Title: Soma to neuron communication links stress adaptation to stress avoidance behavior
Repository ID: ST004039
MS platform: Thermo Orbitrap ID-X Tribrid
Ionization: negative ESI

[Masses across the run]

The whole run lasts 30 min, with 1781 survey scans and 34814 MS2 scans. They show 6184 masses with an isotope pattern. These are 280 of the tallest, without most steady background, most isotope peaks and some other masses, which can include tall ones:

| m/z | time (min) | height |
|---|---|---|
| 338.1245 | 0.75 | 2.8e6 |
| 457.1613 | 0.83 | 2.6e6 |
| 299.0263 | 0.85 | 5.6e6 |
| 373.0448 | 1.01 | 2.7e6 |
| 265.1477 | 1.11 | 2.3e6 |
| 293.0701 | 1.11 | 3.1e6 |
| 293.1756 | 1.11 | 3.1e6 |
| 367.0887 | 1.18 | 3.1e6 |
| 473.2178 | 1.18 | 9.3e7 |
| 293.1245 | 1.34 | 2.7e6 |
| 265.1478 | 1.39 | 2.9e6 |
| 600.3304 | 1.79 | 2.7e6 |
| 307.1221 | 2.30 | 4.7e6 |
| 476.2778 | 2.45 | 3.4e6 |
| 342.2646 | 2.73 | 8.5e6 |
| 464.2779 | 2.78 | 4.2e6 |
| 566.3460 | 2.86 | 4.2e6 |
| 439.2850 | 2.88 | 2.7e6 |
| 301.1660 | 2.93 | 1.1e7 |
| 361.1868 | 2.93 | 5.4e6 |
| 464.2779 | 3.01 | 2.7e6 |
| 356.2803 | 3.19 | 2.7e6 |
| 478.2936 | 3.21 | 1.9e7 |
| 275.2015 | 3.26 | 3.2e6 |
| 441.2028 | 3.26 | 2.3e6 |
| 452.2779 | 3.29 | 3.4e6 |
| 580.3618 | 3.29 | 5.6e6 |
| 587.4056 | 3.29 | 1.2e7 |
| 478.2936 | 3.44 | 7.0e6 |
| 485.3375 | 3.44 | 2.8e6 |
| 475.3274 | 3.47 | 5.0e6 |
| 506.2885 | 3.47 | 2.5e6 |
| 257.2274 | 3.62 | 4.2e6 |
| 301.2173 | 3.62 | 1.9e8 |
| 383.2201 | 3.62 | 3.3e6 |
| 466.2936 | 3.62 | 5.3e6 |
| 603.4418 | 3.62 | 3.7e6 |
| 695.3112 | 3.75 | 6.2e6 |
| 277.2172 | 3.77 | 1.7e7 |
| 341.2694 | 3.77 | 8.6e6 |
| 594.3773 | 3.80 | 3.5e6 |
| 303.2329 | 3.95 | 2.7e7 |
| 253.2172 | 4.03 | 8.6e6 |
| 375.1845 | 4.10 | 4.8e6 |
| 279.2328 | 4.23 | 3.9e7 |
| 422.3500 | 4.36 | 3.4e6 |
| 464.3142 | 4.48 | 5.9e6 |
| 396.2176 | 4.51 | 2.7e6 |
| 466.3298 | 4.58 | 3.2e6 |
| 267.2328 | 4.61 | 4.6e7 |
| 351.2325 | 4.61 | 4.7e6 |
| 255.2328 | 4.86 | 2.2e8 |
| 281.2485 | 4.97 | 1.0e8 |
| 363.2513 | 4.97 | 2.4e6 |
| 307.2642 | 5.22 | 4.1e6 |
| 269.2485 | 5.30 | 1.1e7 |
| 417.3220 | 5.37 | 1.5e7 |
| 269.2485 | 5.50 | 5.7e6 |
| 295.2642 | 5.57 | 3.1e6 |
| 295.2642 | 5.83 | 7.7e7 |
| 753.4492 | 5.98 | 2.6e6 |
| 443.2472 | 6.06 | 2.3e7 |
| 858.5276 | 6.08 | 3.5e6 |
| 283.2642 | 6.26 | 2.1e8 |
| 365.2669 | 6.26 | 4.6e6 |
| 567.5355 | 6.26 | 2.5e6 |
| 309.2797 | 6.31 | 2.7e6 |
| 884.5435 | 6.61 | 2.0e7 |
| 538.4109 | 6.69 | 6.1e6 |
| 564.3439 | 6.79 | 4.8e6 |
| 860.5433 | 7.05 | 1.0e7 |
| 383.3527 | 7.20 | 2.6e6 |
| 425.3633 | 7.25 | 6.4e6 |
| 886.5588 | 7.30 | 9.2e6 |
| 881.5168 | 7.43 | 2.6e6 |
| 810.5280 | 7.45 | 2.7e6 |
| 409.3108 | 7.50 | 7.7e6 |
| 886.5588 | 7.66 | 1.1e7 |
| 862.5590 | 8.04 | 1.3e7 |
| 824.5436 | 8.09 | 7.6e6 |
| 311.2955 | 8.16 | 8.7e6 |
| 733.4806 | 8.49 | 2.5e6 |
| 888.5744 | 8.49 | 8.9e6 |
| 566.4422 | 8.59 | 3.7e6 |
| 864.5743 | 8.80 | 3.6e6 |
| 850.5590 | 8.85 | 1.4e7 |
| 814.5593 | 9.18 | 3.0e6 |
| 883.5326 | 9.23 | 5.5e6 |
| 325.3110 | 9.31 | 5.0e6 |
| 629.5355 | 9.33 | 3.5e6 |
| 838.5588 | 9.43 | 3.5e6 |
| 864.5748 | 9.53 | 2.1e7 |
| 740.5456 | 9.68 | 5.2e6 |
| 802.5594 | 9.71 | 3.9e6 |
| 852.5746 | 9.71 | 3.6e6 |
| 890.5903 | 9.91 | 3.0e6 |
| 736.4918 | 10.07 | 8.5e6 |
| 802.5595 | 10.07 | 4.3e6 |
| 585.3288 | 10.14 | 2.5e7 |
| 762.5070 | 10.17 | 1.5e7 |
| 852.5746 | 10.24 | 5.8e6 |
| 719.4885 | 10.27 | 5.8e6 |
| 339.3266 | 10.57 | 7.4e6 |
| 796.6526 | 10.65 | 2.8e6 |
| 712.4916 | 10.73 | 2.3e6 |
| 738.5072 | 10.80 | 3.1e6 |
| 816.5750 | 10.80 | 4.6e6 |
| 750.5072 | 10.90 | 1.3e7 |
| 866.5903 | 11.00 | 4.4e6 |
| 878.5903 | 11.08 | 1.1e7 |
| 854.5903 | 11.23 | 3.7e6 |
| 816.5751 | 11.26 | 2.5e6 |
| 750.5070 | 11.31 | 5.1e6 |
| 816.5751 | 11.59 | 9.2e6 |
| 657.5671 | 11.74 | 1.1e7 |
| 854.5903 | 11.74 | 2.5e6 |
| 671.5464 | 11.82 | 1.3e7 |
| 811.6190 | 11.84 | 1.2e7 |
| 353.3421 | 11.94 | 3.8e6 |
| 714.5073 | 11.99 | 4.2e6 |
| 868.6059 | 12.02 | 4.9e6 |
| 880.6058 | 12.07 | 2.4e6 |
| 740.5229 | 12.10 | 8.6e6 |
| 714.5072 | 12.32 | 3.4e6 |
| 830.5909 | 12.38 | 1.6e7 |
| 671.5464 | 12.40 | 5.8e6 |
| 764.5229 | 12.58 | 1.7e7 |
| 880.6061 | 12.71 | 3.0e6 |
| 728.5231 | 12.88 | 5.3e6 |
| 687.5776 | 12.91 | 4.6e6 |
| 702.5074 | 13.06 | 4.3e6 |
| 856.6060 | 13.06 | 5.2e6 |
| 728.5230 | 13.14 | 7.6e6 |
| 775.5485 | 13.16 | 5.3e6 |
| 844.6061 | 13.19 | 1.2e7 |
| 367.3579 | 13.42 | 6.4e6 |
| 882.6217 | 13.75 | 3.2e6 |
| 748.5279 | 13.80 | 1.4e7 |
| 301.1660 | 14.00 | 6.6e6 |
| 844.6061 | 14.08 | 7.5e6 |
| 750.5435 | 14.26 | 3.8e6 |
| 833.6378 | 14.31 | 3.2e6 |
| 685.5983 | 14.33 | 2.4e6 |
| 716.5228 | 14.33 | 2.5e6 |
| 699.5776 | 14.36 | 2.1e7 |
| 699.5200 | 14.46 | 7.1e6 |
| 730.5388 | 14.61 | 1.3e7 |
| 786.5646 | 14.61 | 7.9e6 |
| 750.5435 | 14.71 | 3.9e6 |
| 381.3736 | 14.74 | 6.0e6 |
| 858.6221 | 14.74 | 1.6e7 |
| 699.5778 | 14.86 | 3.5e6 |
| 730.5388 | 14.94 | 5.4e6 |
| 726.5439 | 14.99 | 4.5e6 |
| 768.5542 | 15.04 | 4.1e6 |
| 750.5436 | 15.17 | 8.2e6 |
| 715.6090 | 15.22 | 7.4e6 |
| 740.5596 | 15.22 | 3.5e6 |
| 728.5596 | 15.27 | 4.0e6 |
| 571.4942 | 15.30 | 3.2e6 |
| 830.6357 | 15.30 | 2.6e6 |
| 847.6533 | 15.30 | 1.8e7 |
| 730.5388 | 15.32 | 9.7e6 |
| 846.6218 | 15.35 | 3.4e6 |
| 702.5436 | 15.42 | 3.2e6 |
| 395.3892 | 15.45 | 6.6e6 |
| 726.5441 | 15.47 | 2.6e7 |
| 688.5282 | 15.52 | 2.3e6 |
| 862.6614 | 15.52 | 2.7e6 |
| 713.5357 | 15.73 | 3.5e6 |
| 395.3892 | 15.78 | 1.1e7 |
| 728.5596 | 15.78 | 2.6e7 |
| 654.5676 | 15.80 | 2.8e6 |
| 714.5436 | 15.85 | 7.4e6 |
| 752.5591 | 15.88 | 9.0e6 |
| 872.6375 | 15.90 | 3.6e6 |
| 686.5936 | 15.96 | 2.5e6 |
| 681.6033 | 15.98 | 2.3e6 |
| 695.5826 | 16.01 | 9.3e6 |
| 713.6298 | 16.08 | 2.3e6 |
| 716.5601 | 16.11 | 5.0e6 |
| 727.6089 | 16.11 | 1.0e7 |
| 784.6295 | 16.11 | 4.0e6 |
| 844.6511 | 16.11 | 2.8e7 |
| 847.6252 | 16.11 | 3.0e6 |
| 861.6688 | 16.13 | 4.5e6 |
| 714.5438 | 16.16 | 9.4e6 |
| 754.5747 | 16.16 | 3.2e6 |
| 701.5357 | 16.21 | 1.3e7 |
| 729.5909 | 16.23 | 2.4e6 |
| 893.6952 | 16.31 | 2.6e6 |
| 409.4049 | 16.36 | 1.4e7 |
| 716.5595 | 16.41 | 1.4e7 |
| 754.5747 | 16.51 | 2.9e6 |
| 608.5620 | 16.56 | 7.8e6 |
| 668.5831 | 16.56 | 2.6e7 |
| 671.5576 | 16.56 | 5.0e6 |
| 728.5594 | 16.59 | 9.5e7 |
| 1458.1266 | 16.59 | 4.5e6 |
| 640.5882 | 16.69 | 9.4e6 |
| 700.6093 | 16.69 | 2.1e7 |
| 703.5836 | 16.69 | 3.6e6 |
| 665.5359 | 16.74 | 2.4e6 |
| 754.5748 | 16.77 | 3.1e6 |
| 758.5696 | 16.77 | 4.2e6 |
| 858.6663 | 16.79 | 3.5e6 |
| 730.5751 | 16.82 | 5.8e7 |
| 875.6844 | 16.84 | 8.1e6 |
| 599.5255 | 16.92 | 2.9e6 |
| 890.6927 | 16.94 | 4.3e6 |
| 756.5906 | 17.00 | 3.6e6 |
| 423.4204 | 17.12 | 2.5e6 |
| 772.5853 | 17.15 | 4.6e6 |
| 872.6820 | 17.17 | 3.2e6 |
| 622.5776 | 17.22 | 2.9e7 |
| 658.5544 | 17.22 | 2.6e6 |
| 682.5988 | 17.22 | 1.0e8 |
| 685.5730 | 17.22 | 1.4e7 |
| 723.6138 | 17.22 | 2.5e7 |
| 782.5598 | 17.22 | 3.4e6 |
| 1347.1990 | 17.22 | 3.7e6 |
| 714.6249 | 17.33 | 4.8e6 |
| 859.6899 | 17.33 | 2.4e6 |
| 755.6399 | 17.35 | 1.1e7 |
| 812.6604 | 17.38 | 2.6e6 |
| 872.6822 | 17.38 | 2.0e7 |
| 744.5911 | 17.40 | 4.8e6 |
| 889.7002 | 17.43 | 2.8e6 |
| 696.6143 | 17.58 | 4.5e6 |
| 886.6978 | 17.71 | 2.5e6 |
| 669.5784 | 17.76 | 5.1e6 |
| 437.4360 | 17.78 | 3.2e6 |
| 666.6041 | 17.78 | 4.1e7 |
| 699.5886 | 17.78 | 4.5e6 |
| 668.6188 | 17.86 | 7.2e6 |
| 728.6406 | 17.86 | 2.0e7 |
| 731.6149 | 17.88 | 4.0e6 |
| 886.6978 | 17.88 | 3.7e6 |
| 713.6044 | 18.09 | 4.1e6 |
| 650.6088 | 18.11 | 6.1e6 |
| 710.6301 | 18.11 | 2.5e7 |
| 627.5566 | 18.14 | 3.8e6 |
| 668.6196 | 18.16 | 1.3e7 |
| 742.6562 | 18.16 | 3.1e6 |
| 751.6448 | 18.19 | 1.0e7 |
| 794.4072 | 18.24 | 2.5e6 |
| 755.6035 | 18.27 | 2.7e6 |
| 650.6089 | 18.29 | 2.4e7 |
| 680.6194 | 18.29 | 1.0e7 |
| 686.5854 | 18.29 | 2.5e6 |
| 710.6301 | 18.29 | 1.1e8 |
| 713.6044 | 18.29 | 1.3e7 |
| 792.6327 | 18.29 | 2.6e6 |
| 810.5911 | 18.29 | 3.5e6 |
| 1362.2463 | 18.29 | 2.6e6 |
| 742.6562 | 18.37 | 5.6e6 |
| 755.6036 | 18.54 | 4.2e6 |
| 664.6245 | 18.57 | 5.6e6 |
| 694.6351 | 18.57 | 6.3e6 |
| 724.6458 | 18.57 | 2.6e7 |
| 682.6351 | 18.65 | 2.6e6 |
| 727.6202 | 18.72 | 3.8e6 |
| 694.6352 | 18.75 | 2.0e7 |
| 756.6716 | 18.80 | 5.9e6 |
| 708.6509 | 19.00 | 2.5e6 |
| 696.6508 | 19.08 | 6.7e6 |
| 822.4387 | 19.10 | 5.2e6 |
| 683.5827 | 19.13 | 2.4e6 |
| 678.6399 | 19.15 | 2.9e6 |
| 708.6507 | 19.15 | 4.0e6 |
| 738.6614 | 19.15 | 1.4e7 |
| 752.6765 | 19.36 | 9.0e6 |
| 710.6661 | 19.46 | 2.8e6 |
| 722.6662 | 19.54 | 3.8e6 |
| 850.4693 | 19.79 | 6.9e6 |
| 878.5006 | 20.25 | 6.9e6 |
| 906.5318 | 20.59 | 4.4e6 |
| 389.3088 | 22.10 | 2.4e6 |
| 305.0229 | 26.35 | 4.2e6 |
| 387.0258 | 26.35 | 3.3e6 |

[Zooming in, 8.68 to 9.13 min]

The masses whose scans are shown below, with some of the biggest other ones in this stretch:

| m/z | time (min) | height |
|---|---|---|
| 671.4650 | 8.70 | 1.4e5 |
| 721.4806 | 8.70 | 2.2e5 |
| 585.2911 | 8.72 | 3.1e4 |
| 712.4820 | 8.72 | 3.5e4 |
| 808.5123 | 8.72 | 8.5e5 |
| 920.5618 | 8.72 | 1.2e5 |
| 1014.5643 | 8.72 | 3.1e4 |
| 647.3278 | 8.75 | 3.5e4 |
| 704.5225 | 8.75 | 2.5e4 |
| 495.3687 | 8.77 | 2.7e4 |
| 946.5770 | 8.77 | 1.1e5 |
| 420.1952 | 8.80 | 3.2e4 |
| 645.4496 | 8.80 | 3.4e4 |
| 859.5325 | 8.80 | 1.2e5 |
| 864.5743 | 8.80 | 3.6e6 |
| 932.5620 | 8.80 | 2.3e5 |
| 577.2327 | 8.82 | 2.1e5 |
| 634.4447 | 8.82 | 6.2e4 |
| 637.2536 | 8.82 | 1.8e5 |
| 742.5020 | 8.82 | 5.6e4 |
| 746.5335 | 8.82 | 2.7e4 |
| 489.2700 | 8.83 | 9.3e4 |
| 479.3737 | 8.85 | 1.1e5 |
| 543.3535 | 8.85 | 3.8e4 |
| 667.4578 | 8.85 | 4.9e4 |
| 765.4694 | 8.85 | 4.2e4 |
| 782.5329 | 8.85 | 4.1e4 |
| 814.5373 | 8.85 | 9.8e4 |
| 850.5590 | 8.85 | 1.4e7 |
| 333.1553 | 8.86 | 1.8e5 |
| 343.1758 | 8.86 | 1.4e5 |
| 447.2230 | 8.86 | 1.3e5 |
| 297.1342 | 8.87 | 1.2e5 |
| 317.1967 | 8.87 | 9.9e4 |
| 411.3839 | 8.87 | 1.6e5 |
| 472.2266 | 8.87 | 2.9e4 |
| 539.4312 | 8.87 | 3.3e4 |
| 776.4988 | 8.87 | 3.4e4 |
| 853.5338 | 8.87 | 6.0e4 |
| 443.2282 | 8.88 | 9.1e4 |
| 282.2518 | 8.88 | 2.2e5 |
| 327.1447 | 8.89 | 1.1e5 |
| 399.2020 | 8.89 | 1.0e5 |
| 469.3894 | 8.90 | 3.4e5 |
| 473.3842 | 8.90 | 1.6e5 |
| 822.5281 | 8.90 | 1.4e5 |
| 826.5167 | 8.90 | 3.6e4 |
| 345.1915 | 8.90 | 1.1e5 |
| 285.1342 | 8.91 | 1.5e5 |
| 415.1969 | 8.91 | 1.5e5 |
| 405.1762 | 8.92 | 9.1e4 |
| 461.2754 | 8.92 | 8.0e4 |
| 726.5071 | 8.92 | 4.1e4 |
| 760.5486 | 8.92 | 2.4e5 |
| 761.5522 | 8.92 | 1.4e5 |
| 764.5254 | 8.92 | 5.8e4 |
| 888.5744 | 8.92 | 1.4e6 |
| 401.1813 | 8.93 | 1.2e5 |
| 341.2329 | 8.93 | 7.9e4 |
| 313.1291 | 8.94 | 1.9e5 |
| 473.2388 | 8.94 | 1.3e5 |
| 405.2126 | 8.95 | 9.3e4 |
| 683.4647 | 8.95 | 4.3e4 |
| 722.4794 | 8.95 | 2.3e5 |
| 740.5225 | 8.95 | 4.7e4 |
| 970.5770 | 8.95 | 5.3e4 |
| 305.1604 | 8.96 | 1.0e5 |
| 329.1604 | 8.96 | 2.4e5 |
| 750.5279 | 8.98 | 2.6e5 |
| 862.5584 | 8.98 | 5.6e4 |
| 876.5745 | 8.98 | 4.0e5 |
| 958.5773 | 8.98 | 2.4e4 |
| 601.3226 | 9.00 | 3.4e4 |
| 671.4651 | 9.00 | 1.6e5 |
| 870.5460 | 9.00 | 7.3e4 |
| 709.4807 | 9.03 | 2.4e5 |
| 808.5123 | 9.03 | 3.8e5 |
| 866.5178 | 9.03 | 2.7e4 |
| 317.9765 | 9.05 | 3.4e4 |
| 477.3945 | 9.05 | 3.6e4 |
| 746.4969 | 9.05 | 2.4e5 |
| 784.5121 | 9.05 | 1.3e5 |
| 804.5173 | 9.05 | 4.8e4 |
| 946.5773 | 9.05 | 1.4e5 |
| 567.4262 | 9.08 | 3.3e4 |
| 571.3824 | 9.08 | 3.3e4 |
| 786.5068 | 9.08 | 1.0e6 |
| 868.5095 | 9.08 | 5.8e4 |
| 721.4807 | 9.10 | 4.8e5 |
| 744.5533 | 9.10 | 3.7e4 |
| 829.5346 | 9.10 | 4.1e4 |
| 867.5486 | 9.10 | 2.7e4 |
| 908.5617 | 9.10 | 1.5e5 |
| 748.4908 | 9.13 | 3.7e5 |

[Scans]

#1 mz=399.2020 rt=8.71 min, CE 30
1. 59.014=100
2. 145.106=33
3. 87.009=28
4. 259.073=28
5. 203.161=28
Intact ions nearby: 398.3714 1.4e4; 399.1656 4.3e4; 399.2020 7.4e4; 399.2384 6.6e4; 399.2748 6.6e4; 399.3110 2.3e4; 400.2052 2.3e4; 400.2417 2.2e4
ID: Composition C20H31O8-; not identified further.
Peak formulas, by exact mass: 59.014: C2H3O2-; 87.009: C3H3O3-

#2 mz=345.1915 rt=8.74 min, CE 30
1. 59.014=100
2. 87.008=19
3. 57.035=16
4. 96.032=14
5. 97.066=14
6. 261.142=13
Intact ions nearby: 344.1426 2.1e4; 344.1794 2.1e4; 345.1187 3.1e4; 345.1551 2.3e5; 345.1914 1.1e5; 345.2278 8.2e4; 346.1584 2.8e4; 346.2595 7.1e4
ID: Composition C17H29O7-; not identified further.
Peak formulas, by exact mass: 57.035: C3H5O-; 59.014: C2H3O2-; 87.008: C3H3O3-; 97.066: C6H9O-

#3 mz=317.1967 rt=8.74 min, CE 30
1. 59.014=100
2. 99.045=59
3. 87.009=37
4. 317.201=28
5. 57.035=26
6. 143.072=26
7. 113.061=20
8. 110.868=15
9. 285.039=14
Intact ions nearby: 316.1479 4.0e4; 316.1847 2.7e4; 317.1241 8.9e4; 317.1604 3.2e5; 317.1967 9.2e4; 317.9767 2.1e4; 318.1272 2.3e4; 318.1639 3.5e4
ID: Composition C16H29O6-; not identified further.
Peak formulas, by exact mass: 57.035: C3H5O-; 59.014: C2H3O2-; 87.009: C3H3O3-; 99.045: C5H7O2-; 113.061: C6H9O2-; 143.072: C7H11O3-

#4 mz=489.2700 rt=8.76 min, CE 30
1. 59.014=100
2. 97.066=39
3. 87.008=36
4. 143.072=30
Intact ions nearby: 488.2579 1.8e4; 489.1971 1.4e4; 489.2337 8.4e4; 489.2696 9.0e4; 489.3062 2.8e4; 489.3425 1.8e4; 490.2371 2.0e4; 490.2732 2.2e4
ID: Composition C24H41O10-; not identified further.
Peak formulas, by exact mass: 59.014: C2H3O2-; 87.008: C3H3O3-; 97.066: C6H9O-; 143.072: C7H11O3-

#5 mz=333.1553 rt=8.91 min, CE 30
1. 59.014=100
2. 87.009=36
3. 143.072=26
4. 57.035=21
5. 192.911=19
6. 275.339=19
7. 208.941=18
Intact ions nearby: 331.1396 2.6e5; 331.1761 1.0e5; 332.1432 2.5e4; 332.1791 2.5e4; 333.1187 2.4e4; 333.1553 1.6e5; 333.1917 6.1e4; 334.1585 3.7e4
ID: Composition C15H25O8-; not identified further. This scan alone may not settle the call.
Peak formulas, by exact mass: 57.035: C3H5O-; 59.014: C2H3O2-; 87.009: C3H3O3-; 143.072: C7H11O3-

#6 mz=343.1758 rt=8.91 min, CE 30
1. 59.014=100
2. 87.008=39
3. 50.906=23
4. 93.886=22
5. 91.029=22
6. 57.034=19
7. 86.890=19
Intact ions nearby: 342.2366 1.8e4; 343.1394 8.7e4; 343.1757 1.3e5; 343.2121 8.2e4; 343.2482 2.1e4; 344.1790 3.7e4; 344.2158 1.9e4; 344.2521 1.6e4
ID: Tentative composition C17H27O7-. The spectrum may be mixed.
Peak formulas, by exact mass: 57.034: C3H5O-; 59.014: C2H3O2-; 87.008: C3H3O3-

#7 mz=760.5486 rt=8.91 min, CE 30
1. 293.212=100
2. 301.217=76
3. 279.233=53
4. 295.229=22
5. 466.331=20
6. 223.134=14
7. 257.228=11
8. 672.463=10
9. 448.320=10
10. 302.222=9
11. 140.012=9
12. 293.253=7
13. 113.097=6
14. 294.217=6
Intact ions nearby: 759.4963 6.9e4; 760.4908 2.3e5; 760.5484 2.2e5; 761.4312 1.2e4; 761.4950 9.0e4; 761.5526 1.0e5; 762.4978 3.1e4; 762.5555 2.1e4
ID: Composition C41H79NO9P-; not identified further.
Peak formulas, by exact mass: 113.097: C7H13O-; 140.012: C2H7NO4P-; 223.134: C13H19O3-; 257.228: C19H29-; 279.233: C18H31O2-; 293.212: C18H29O3-; 295.229: C18H31O3-; 301.217: C20H29O2-; 448.320: C23H47NO5P-; 466.331: C23H49NO6P-; 672.463: C36H67NO8P- loss of C5H12O

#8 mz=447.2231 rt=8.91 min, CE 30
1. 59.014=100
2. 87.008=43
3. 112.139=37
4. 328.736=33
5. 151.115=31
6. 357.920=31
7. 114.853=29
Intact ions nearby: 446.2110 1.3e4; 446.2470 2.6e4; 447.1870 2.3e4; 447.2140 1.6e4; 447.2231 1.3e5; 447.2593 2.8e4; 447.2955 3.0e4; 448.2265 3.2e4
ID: Tentative composition C21H35O10-. Some main peaks are unassigned, so the spectrum may be mixed.

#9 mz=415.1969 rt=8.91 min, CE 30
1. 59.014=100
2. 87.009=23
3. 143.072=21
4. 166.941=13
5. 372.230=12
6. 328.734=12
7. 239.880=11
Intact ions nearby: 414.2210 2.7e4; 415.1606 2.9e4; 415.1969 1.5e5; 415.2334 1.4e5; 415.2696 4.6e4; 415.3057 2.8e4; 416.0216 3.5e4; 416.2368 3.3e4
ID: Tentative composition C20H31O9-. The spectrum may be mixed.
Peak formulas, by exact mass: 59.014: C2H3O2-; 87.009: C3H3O3-; 143.072: C7H11O3-

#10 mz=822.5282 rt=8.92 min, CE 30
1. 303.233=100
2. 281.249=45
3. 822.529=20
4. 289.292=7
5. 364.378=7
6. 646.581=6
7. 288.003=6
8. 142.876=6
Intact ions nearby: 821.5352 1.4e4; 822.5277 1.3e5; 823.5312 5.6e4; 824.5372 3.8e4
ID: Tentative composition C45H77NO10P-.
Peak formulas, by exact mass: 281.249: C18H33O2-; 303.233: C20H31O2-; 822.529: precursor

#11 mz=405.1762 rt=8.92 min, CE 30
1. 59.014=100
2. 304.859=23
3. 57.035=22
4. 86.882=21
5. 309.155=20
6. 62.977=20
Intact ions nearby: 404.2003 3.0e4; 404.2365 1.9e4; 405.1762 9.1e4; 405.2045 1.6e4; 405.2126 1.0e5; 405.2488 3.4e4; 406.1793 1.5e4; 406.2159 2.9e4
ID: Tentative composition C18H29O10-. The spectrum may be mixed.
Peak formulas, by exact mass: 57.035: C3H5O-; 59.014: C2H3O2-; 309.155: C13H25O8- loss of C5H4O2

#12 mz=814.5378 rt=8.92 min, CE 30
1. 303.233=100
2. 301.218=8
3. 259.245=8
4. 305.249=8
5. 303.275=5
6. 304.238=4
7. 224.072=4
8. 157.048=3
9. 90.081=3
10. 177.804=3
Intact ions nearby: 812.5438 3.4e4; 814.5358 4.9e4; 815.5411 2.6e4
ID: Ion C47H77NO8P-, likely [M-H]- of C47H78NO8P; structure open.
Peak formulas, by exact mass: 301.218: C20H29O2-; 303.233: C20H31O2-; 305.249: C20H33O2-
Structure candidates for C47H78NO8P [M-H]-, most likely first: CCC=CCC=CCC=CCC=CCC=CCCCC(=O)OC(COC(=O)CCCCCCC=CCC=CCC=CCCCCC)COP(=O)(O)OCCN(C)C, p=0.44; not listed, p=0.56

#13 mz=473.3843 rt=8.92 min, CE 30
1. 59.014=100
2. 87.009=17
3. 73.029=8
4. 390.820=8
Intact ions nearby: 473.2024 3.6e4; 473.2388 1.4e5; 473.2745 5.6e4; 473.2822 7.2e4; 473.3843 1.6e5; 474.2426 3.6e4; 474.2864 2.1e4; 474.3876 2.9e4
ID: Tentative composition C27H53O6-. This scan alone may not settle the call. The spectrum may be mixed.
Peak formulas, by exact mass: 59.014: C2H3O2-; 73.029: C3H5O2-; 87.009: C3H3O3-

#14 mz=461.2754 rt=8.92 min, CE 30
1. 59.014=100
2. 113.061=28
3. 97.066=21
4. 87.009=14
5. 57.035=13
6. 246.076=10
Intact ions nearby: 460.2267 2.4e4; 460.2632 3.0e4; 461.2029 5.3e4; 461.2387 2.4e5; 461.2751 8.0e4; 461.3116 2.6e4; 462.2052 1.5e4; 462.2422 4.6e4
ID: Tentative composition C23H41O9-. This ion alone may not settle the call. The spectrum may be mixed.
Peak formulas, by exact mass: 57.035: C3H5O-; 59.014: C2H3O2-; 87.009: C3H3O3-; 97.066: C6H9O-; 113.061: C6H9O2-

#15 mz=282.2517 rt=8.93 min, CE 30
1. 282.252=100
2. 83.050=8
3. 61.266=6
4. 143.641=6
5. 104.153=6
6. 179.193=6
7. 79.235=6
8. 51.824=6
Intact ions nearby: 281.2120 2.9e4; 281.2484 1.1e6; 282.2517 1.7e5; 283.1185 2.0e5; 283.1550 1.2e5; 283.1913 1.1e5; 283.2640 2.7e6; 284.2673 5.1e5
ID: Tentative composition C18H33O2-. The selected precursor is its M+1 isotope peak.

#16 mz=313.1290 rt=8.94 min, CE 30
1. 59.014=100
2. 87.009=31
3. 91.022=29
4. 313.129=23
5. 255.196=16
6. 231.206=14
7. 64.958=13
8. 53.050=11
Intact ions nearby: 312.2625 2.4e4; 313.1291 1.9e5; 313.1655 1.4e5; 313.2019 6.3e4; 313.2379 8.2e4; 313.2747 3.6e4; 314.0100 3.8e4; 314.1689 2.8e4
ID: Tentative composition C15H21O7-. This scan alone may not settle the call. The spectrum may be mixed.
Peak formulas, by exact mass: 59.014: C2H3O2-; 87.009: C3H3O3-; 313.129: precursor

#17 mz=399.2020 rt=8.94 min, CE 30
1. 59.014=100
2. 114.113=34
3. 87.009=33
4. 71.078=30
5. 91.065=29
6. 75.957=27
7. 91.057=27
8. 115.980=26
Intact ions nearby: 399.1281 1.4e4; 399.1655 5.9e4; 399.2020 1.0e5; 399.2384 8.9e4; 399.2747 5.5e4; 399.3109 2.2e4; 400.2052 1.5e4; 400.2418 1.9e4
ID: Tentative composition C20H31O8-. This scan alone may not settle the call. The spectrum may be mixed.

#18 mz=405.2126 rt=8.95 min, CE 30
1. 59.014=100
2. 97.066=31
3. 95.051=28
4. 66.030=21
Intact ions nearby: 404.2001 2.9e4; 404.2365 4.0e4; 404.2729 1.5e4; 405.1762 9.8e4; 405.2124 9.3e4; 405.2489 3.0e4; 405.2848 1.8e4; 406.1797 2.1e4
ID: Tentative composition C19H33O9-. The spectrum may be mixed.
Peak formulas, by exact mass: 59.014: C2H3O2-; 95.051: C6H7O-; 97.066: C6H9O-

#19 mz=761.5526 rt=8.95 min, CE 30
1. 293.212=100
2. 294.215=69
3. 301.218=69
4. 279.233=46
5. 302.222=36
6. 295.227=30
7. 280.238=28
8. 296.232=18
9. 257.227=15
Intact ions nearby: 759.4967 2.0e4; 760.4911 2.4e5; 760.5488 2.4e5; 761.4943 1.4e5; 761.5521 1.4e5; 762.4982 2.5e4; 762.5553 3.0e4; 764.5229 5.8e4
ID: Tentatively the lipid PE 36:1;O (C41H80NO9P, [M-H]-). The selected precursor is its M+1 isotope peak.

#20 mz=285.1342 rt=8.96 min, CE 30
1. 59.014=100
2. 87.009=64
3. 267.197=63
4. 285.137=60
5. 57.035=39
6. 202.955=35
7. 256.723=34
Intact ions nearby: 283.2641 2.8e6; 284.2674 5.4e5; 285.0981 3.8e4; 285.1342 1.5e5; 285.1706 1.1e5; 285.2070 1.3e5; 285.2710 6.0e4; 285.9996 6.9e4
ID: Tentative composition C14H21O6-. The spectrum may be mixed.
Peak formulas, by exact mass: 57.035: C3H5O-; 59.014: C2H3O2-; 87.009: C3H3O3-; 285.137: precursor

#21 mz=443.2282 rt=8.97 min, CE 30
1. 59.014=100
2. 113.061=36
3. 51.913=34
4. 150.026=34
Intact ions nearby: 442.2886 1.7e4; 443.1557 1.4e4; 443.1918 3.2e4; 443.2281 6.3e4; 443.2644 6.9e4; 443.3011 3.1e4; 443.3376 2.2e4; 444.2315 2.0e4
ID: Composition C22H35O9-; not identified further. This ion alone may not settle the call.
Peak formulas, by exact mass: 59.014: C2H3O2-; 113.061: C6H9O2-

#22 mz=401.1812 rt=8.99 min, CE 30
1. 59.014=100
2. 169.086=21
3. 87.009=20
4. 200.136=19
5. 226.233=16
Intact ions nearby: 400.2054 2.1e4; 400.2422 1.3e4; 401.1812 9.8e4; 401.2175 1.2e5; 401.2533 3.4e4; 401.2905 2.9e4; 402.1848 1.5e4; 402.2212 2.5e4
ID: Tentative composition C19H29O9-. The spectrum may be mixed.
Peak formulas, by exact mass: 59.014: C2H3O2-; 87.009: C3H3O3-

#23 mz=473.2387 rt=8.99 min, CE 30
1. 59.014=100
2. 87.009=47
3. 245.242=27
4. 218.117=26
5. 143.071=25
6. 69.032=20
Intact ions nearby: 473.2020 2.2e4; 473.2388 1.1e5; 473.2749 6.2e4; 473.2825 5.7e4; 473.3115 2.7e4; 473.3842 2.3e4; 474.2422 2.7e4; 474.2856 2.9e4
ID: Tentative composition C23H37O10-. This ion alone may not settle the call. The spectrum may be mixed.
Peak formulas, by exact mass: 59.014: C2H3O2-; 87.009: C3H3O3-; 143.071: C7H11O3-

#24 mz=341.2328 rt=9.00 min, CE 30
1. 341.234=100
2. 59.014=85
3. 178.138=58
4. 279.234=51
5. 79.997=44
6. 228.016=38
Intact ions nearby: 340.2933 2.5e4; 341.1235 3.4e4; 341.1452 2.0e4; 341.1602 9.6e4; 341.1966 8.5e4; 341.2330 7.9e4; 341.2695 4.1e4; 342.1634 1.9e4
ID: Tentative composition C19H33O5-. The spectrum may be mixed.

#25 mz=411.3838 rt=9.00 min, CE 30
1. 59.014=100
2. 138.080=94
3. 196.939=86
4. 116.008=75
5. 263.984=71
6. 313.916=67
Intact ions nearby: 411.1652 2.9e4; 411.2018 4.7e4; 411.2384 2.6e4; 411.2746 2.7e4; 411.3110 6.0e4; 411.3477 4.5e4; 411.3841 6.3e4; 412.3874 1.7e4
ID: Tentative composition C26H51O3-. The spectrum may be mixed.

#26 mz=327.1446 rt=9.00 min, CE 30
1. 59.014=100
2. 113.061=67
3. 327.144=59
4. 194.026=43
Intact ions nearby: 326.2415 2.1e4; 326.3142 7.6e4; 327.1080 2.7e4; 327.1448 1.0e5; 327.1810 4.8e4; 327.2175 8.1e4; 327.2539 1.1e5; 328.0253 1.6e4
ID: Tentative composition C16H23O7-. The spectrum may be mixed.
Peak formulas, by exact mass: 59.014: C2H3O2-; 113.061: C6H9O2-; 327.144: precursor

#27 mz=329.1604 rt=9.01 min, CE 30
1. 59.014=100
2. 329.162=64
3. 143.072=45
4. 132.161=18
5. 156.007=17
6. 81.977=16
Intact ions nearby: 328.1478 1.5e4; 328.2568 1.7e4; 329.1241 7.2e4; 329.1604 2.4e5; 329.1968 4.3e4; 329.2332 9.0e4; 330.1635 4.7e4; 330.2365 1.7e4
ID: Tentative composition C16H25O7-.
Peak formulas, by exact mass: 59.014: C2H3O2-; 143.072: C7H11O3-; 156.007: C6H4O5-•; 329.162: precursor

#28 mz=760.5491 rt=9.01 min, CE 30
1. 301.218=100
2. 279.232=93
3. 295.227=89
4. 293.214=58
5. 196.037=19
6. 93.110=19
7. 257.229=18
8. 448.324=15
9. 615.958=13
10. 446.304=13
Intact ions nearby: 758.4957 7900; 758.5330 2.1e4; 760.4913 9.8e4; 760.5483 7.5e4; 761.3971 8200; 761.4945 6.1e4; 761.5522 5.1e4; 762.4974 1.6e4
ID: Tentatively the lipid PE O-36:2;O2 (C41H80NO9P, [M-H]-). The spectrum may be mixed.
Peak formulas, by exact mass: 196.037: C5H11NO5P-; 279.232: C18H31O2-; 293.214: C21H27N-•; 295.227: C18H31O3-; 301.218: C20H29O2-; 446.304: C23H45NO5P-

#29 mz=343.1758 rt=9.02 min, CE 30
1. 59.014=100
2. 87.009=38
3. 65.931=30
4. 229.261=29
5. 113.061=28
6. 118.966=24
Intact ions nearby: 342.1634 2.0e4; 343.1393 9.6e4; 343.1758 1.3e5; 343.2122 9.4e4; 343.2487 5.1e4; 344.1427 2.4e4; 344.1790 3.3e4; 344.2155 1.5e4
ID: Tentative composition C17H27O7-. The spectrum may be mixed.
Peak formulas, by exact mass: 59.014: C2H3O2-; 87.009: C3H3O3-; 113.061: C6H9O2-

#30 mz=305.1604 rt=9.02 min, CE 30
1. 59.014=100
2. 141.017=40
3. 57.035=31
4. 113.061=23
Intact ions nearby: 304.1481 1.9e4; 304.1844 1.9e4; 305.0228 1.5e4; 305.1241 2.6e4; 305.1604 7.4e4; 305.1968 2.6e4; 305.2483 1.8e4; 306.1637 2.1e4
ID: Composition C14H25O7-; not identified further. This scan alone may not settle the call. The spectrum may be mixed.
Peak formulas, by exact mass: 57.035: C3H5O-; 59.014: C2H3O2-; 113.061: C6H9O2-

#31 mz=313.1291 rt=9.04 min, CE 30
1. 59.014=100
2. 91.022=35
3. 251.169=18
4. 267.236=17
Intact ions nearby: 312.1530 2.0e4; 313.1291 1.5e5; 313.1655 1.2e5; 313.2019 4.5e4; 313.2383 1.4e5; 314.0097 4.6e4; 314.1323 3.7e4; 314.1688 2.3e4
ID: Tentative composition C15H21O7-. This scan alone may not settle the call. The spectrum may be mixed.
Peak formulas, by exact mass: 59.014: C2H3O2-

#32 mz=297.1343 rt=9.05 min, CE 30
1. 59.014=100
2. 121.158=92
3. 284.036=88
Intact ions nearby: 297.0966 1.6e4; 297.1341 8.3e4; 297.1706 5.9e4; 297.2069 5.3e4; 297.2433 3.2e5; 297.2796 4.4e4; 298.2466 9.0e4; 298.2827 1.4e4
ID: Tentative composition C15H21O6-. The spectrum may be mixed.

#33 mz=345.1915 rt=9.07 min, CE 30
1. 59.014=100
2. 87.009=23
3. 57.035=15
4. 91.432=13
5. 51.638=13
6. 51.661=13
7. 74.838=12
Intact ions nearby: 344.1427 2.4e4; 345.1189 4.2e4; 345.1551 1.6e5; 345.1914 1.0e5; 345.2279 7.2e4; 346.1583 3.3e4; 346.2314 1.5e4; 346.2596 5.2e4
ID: Composition C17H29O7-; not identified further. The spectrum may be mixed.
Peak formulas, by exact mass: 57.035: C3H5O-; 59.014: C2H3O2-; 87.009: C3H3O3-

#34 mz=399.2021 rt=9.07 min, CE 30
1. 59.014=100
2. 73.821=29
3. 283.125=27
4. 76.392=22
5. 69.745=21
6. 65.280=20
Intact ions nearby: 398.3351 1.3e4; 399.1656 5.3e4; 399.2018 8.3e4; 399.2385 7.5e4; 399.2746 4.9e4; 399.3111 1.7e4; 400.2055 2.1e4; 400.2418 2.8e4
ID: Tentative composition C20H31O8-. This scan alone may not settle the call. Some main peaks are unassigned, so the spectrum may be mixed. The spectrum may be mixed.

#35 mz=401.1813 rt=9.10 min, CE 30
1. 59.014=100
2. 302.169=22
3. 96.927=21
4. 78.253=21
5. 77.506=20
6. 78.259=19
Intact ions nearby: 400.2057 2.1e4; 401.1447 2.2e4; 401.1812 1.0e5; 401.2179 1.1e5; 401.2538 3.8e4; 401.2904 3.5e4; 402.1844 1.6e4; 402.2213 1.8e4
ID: Tentative composition C19H29O9-. Some main peaks are unassigned, so the spectrum may be mixed. The spectrum may be mixed.

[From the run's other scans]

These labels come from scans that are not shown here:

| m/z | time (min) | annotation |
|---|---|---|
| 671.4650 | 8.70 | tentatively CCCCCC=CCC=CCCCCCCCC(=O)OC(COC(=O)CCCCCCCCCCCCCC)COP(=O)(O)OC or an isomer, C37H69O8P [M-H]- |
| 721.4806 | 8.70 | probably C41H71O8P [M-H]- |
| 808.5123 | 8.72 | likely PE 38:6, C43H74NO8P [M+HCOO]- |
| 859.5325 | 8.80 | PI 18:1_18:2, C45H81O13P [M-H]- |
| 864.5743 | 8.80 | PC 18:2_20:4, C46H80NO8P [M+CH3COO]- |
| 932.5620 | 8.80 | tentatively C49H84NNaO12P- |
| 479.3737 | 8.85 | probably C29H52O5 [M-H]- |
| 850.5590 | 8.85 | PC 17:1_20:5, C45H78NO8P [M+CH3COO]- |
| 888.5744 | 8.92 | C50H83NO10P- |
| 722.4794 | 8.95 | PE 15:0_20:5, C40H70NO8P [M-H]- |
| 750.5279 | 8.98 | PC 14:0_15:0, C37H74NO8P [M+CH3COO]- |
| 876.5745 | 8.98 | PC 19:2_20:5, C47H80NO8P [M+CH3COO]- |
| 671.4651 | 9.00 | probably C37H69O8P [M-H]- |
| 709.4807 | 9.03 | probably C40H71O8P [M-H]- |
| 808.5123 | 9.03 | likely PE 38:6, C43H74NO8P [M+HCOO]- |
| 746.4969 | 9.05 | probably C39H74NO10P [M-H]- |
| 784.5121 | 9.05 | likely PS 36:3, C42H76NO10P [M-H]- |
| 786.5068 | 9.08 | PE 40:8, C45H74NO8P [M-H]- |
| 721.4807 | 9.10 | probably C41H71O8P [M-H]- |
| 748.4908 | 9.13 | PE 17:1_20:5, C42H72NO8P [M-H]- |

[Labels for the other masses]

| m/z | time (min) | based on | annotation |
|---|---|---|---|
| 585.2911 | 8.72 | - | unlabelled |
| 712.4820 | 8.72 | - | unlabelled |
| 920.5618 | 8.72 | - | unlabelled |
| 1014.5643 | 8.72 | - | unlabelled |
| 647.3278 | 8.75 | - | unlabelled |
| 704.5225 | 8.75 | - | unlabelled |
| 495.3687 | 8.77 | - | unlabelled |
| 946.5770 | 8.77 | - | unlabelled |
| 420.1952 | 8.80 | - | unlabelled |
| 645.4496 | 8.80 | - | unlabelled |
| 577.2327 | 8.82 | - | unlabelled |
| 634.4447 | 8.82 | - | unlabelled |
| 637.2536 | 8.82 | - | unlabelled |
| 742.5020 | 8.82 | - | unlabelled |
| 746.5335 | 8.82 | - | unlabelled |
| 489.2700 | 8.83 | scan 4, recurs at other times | C24H41O10- (perhaps background, or a peak's tail) |
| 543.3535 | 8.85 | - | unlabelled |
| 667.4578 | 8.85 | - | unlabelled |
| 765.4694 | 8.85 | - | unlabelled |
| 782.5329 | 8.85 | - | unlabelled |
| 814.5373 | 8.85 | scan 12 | probably C47H78NO8P [M-H]- |
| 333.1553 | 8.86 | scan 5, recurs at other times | probably C15H25O8- (perhaps background, or a peak's tail) |
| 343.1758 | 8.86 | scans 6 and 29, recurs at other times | tentatively C17H27O7- (the spectrum may be mixed) (perhaps background, or a peak's tail) |
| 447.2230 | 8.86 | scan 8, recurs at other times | tentatively C21H35O10- (the spectrum may be mixed) (perhaps background, or a peak's tail) |
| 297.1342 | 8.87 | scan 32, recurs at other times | tentatively C15H21O6- (the spectrum may be mixed) (perhaps background, or a peak's tail) |
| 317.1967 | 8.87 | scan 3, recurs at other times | C16H29O6- (perhaps background, or a peak's tail) |
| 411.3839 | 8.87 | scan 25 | tentatively C26H51O3- (the spectrum may be mixed) |
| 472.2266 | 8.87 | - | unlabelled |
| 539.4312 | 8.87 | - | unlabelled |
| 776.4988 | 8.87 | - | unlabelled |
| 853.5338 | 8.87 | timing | probably [M+NO3]- of the molecule that gives 850.5590 (PC 17:1_20:5) |
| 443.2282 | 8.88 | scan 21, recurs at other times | probably C22H35O9- (perhaps background, or a peak's tail) |
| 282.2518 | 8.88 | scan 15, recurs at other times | perhaps an isotope peak of C18H33O2- (perhaps background, or a peak's tail) |
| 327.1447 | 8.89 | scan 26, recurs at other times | tentatively C16H23O7- (the spectrum may be mixed) (perhaps background, or a peak's tail) |
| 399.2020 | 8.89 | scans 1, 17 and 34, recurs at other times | C20H31O8- (perhaps background, or a peak's tail) |
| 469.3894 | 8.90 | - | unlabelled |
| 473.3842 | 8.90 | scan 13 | tentatively C27H53O6- (the spectrum may be mixed) |
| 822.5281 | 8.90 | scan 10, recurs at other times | tentatively C45H77NO10P- (perhaps background, or a peak's tail) |
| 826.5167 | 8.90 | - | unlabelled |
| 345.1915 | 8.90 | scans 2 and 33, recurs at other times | C17H29O7- (perhaps background, or a peak's tail) |
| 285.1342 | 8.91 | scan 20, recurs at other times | tentatively C14H21O6- (the spectrum may be mixed) (perhaps background, or a peak's tail) |
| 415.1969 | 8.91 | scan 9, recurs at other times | tentatively C20H31O9- (the spectrum may be mixed) (perhaps background, or a peak's tail) |
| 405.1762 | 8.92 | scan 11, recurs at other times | tentatively C18H29O10- (the spectrum may be mixed) (perhaps background, or a peak's tail) |
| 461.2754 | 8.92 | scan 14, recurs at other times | tentatively C23H41O9- (the spectrum may be mixed) (perhaps background, or a peak's tail) |
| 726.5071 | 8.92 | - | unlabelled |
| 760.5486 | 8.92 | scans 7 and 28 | tentatively PE O-36:2;O2, C41H80NO9P [M-H]- (the spectrum may be mixed) |
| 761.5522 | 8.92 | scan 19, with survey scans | probably an isotope peak of 760.5486 |
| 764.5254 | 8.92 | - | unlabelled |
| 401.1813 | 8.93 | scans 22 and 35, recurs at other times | tentatively C19H29O9- (the spectrum may be mixed) (perhaps background, or a peak's tail) |
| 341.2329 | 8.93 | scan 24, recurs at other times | tentatively C19H33O5- (the spectrum may be mixed) (perhaps background, or a peak's tail) |
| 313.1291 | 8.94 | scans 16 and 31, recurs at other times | tentatively C15H21O7- (the spectrum may be mixed) (perhaps background, or a peak's tail) |
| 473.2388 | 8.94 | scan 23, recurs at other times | tentatively C23H37O10- (the spectrum may be mixed) (perhaps background, or a peak's tail) |
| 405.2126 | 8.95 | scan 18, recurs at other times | tentatively C19H33O9- (the spectrum may be mixed) (perhaps background, or a peak's tail) |
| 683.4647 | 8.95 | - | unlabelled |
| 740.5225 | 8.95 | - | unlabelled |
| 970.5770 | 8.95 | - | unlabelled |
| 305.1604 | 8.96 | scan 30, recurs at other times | probably C14H25O7- (the spectrum may be mixed) (perhaps background, or a peak's tail) |
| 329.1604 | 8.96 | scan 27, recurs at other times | tentatively C16H25O7- (perhaps background, or a peak's tail) |
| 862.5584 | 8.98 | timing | probably [M+HCOO]- of the molecule that gives 876.5745 (PC 19:2_20:5) |
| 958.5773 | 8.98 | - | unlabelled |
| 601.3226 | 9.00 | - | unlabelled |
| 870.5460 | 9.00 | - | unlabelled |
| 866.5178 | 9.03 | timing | probably [M-H+CH3COONa]- of the molecule that gives 784.5121 (likely PS 36:3) |
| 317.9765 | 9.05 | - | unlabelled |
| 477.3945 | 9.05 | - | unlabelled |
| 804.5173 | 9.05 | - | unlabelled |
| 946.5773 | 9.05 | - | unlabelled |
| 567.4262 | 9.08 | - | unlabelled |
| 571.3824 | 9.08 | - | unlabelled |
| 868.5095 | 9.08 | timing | probably [M-H+CH3COONa]- of the molecule that gives 786.5068 (PE 40:8) |
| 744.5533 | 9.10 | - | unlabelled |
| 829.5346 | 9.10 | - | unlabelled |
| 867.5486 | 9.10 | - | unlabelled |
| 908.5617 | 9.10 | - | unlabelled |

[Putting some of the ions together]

- At 8.85 min, 2 masses probably come from one molecule, PC 17:1_20:5 (C45H78NO8P): 850.5590 [M+CH3COO]- and 853.5338 [M+NO3]-.
- At 8.98 min, 2 masses probably come from one molecule, PC 19:2_20:5 (C47H80NO8P): 876.5745 [M+CH3COO]- and 862.5584 [M+HCOO]-.
- At 9.05 min, 2 masses probably come from one molecule, likely PS 36:3 (C42H76NO10P): 784.5121 [M-H]- and 866.5178 [M-H+CH3COONa]-.
- At 9.08 min, 2 masses probably come from one molecule, PE 40:8 (C45H74NO8P): 786.5068 [M-H]- and 868.5095 [M-H+CH3COONa]-.